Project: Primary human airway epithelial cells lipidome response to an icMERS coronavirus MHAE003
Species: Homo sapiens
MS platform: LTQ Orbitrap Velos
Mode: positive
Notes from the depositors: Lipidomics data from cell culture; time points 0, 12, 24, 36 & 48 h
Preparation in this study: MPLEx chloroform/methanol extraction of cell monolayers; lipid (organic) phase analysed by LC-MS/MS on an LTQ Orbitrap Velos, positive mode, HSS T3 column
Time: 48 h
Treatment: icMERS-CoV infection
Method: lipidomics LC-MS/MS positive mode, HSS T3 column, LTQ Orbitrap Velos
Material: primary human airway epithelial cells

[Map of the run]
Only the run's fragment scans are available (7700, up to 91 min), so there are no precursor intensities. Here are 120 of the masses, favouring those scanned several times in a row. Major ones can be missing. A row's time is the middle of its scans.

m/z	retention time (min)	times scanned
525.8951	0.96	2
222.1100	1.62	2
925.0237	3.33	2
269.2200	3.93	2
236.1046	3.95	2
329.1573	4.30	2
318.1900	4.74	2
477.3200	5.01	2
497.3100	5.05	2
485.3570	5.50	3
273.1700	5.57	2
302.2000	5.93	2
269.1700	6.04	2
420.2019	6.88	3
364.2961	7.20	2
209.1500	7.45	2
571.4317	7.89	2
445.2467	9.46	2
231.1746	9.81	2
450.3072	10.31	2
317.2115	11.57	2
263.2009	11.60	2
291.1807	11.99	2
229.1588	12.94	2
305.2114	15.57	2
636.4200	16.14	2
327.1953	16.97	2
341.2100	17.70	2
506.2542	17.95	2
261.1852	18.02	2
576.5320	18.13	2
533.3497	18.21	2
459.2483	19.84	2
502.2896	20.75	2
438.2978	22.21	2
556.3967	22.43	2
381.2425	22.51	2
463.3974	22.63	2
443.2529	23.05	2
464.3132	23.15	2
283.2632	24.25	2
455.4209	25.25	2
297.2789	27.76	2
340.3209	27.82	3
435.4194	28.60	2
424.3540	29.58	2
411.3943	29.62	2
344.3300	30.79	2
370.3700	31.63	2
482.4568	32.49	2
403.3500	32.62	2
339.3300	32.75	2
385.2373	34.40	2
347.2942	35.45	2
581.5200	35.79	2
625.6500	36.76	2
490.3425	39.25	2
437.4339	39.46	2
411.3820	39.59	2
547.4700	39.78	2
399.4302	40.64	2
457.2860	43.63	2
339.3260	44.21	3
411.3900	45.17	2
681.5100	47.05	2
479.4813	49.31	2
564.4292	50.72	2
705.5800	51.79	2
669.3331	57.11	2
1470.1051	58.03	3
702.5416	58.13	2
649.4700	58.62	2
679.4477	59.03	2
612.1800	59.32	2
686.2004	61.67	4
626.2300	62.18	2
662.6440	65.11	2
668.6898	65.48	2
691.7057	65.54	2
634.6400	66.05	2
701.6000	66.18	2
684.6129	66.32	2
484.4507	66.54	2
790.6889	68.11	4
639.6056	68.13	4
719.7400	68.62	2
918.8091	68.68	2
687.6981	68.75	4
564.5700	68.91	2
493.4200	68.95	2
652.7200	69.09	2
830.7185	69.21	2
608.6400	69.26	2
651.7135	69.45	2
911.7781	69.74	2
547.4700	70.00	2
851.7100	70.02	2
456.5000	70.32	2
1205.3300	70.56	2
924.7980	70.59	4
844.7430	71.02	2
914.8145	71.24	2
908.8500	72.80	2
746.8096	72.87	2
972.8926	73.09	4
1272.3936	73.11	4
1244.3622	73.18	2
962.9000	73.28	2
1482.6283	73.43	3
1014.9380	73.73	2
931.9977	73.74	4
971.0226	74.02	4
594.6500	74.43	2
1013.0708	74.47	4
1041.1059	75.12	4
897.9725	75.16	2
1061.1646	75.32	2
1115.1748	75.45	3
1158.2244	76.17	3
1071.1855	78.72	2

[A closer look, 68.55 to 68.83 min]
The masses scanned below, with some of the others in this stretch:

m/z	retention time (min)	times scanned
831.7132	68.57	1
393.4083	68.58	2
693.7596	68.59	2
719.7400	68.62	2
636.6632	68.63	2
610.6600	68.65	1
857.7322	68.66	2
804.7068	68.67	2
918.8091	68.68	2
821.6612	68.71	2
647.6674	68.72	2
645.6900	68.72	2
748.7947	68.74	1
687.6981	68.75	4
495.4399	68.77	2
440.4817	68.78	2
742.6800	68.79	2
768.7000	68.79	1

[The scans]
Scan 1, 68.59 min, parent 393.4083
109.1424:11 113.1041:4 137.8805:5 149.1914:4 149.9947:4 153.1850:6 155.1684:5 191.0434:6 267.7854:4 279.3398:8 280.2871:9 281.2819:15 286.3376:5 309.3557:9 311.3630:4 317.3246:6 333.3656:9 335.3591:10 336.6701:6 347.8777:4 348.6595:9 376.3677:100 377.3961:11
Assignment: Composition C27H53O+; not identified further. This scan alone may not settle the call.

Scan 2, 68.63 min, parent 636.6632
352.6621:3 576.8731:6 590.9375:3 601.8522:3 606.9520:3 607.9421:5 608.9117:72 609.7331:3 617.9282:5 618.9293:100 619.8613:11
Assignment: Composition C42H86NO2+; not identified further. This scan alone may not settle the call.

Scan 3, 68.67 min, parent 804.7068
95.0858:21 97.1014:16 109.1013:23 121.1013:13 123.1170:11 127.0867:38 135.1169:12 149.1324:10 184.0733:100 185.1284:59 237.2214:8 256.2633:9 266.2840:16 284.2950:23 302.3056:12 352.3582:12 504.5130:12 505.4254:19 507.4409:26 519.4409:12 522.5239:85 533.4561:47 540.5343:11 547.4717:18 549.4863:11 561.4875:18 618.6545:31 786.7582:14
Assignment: Formula only (level 4): ion C50H94NO6+; adduct uncertain.
Annotated peaks:
- 618.6545 = C42H84NO+ loss of C8H10O5
- 561.4875 = C36H65O4+
- 549.4863 = C35H65O4+
- 547.4717 = C35H63O4+
- 540.5343 = C34H70NO3+
- 533.4561 = C34H61O4+
- 522.5239 = C34H68NO2+
- 519.4409 = C33H59O4+
- 507.4409 = C32H59O4+
- 505.4254 = C32H57O4+
- 504.5130 = C34H66NO+
- 352.3582 = C23H46NO+
- 302.3056 = C18H40NO2+
- 284.2950 = C18H38NO+
- 266.2840 = C18H36N+
- 256.2633 = C16H34NO+
- 237.2214 = C16H29O+
- 149.1324 = C11H17+
- 135.1169 = C10H15+
- 123.1170 = C9H15+
- 121.1013 = C9H13+
- 109.1013 = C8H13+
- 97.1014 = C7H13+
- 95.0858 = C7H11+

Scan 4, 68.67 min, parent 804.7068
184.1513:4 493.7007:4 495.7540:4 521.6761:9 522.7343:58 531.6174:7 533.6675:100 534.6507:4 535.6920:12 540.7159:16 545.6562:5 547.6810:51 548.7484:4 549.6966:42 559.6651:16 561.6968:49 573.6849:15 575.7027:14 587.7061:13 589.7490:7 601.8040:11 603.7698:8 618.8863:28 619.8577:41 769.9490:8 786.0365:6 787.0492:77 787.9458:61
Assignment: Composition C50H94NO6+; not identified further. This scan alone may not settle the call.

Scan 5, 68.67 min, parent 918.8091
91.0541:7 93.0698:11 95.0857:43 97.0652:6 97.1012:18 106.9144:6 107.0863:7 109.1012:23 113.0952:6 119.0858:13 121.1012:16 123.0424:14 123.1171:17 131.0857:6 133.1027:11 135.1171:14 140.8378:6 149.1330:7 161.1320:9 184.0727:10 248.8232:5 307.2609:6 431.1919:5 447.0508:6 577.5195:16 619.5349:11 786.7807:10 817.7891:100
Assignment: Ion formula probably C57H108NO7+. Confidence 0.58.
Annotated peaks:
- 786.7807 = C56H100N+
- 577.5195 = C37H69O4+
- 161.1320 = C12H17+
- 149.1330 = C11H17+
- 135.1171 = C10H15+
- 131.0857 = C10H11+
- 123.1171 = C9H15+
- 121.1012 = C9H13+
- 119.0858 = C9H11+
- 113.0952 = C7H13O+
- 109.1012 = C8H13+
- 107.0863 = C8H11+
- 97.1012 = C7H13+
- 97.0652 = C6H9O+
- 95.0857 = C7H11+
- 93.0698 = C7H9+
- 91.0541 = C7H7+

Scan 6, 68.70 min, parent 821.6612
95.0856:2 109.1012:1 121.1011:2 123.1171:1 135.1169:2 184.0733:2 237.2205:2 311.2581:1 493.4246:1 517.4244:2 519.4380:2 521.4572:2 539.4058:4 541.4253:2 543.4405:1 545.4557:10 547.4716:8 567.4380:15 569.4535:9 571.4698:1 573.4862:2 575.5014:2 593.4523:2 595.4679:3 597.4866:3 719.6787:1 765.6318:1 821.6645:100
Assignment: Ion formula probably C51H90NaO6+.
Annotated peaks:
- 821.6645 = C51H90NaO6+ (precursor)
- 765.6318 = C48H86NaO5+ loss of C3H4O
- 595.4679 = C37H64NaO4+
- 593.4523 = C37H62NaO4+
- 539.4058 = C33H56NaO4+
- 135.1169 = C10H15+
- 123.1171 = C9H15+
- 121.1011 = C9H13+
- 109.1012 = C8H13+
- 95.0856 = C7H11+

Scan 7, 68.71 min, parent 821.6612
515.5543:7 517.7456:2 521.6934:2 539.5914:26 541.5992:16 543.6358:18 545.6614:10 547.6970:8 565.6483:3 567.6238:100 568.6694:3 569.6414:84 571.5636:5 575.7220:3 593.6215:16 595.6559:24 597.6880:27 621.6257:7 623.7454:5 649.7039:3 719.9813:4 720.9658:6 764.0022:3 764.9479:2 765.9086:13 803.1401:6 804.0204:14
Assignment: Composition C51H90NaO6+; not identified further. This scan alone may not settle the call.

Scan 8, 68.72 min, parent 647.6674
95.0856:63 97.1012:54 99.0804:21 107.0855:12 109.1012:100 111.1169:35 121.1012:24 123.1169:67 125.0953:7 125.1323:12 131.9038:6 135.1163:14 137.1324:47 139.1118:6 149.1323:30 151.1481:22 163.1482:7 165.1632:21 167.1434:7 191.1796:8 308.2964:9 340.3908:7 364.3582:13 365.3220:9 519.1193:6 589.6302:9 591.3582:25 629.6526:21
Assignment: Ion C44H87O2+, likely [M+H]+ of C44H86O2; structure open. Confidence 0.79.
Annotated peaks:
- 589.6302 = C41H81O+ loss of C3H6O
- 191.1796 = C14H23+
- 167.1434 = C11H19O+
- 165.1632 = C12H21+
- 163.1482 = C12H19+
- 151.1481 = C11H19+
- 149.1323 = C11H17+
- 139.1118 = C9H15O+
- 137.1324 = C10H17+
- 135.1163 = C10H15+
- 125.1323 = C9H17+
- 125.0953 = C8H13O+
- 123.1169 = C9H15+
- 121.1012 = C9H13+
- 111.1169 = C8H15+
- 109.1012 = C8H13+
- 107.0855 = C8H11+
- 99.0804 = C6H11O+
- 97.1012 = C7H13+
- 95.0856 = C7H11+

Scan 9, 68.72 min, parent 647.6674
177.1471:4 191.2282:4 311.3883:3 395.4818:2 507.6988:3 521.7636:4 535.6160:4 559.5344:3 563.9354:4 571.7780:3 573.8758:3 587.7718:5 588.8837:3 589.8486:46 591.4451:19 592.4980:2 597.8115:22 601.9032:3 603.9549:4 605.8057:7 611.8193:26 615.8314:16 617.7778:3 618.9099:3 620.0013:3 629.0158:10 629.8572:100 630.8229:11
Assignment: Ion formula probably C44H87O2+. This scan alone may not settle the call.

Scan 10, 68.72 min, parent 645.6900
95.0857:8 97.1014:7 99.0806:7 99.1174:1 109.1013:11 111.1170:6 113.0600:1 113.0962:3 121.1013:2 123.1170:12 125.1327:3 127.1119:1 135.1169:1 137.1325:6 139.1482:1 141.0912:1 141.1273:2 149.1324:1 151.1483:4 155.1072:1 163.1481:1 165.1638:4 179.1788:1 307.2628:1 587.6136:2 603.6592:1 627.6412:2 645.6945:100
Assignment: Ion formula probably C45H89O+. Confidence 0.56.
Annotated peaks:
- 645.6945 = C45H89O+ (precursor)
- 587.6136 = C41H79O+ loss of C4H10
- 179.1788 = C13H23+
- 165.1638 = C12H21+
- 163.1481 = C12H19+
- 151.1483 = C11H19+
- 149.1324 = C11H17+
- 141.1273 = C9H17O+
- 139.1482 = C10H19+
- 137.1325 = C10H17+
- 135.1169 = C10H15+
- 127.1119 = C8H15O+
- 125.1327 = C9H17+
- 123.1170 = C9H15+
- 121.1013 = C9H13+
- 113.0962 = C7H13O+
- 111.1170 = C8H15+
- 109.1013 = C8H13+
- 99.1174 = C7H15+
- 99.0806 = C6H11O+
- 97.1014 = C7H13+
- 95.0857 = C7H11+

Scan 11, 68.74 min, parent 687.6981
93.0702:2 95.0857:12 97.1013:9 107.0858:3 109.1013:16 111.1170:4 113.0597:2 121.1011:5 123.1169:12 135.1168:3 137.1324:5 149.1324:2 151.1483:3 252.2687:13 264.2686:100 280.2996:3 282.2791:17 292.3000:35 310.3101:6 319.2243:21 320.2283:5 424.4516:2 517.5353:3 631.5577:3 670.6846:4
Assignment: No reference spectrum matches. No confident formula. Fragments with one fitting formula: 123.1169 C9H15+, 109.1013 C8H13+, 97.1013 C7H13+, 95.0857 C7H11+.

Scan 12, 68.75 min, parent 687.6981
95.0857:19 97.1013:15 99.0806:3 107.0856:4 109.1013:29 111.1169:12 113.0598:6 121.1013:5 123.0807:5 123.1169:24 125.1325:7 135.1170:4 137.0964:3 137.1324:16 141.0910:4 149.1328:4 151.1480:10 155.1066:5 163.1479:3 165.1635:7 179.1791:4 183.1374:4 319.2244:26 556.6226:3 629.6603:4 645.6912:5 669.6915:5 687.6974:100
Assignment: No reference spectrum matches. No confident formula. Neutral losses: H2O to 669.6915, C2H2O to 645.6912. Fragments with one fitting formula: 165.1635 C12H21+, 163.1479 C12H19+, 151.1480 C11H19+, 149.1328 C11H17+, 137.1324 C10H17+, 135.1170 C10H15+, 125.1325 C9H17+, 123.1169 C9H15+, 121.1013 C9H13+, 111.1169 C8H15+, 109.1013 C8H13+, 107.0856 C8H11+, 97.1013 C7H13+, 95.0857 C7H11+.

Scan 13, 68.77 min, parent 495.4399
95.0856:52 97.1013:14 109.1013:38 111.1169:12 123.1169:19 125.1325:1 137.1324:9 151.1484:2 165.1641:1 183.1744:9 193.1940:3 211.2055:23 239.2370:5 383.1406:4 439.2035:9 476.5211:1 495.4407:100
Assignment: Ion formula probably C31H59O4+.
Annotated peaks:
- 495.4407 = C31H59O4+ (precursor)
- 239.2370 = C16H31O+
- 211.2055 = C14H27O+
- 193.1940 = C14H25+
- 183.1744 = C12H23O+
- 151.1484 = C11H19+
- 137.1324 = C10H17+
- 123.1169 = C9H15+
- 111.1169 = C8H15+
- 109.1013 = C8H13+
- 97.1013 = C7H13+
- 95.0856 = C7H11+

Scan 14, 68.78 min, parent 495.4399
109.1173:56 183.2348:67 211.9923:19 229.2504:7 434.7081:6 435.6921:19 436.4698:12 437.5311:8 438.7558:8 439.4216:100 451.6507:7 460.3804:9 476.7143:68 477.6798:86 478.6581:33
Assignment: Composition C31H59O4+; not identified further. This scan alone may not settle the call.

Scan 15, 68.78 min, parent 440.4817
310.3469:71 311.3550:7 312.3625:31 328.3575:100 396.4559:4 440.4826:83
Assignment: Composition C29H62NO+; not identified further. Confidence 1.00.
Annotated peaks:
- 440.4826 = C29H62NO+ (precursor)
- 328.3575 = C21H46NO+ loss of C8H16
- 312.3625 = C21H46N+ loss of C8H16O
- 310.3469 = C21H44N+ loss of C8H18O

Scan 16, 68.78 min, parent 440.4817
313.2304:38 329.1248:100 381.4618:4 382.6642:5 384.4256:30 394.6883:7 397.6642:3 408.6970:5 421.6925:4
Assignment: Composition C29H62NO+; not identified further. This scan alone may not settle the call.

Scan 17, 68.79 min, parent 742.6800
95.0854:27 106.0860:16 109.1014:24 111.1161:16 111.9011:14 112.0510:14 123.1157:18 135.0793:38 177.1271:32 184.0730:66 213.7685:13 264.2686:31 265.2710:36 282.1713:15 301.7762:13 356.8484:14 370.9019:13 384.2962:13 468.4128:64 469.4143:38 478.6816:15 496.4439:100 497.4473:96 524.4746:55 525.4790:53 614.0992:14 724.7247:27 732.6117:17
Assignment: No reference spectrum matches. No confident formula. Fragments with one fitting formula: 111.1161 C8H15+, 109.1014 C8H13+, 106.0860 C4H12NO2+, 95.0854 C7H11+.

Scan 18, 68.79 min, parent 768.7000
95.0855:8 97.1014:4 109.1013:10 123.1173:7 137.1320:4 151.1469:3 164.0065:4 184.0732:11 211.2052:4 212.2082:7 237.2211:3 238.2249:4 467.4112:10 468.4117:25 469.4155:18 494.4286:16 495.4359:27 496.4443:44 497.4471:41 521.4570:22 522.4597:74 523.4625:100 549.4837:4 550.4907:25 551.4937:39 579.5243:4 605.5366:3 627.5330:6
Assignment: Ion formula probably C47H92NO6+. The selected precursor is its M+2 isotope peak. Confidence 0.82.

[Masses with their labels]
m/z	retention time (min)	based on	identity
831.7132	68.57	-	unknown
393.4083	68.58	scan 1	probably C27H53O+
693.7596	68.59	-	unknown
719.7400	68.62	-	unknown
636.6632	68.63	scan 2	probably C42H86NO2+
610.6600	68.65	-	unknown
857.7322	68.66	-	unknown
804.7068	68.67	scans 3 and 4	C50H94NO6+
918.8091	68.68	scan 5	tentatively C57H108NO7+
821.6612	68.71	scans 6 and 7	tentatively C51H90NaO6+
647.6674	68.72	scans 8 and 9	probably C44H86O2 [M+H]+
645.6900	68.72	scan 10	tentatively C45H89O+
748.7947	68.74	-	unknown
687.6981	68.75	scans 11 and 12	unknown
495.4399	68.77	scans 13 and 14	tentatively C31H59O4+
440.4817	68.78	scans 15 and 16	C29H62NO+
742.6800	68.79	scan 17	unknown
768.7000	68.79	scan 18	perhaps an isotope peak of C47H92NO6+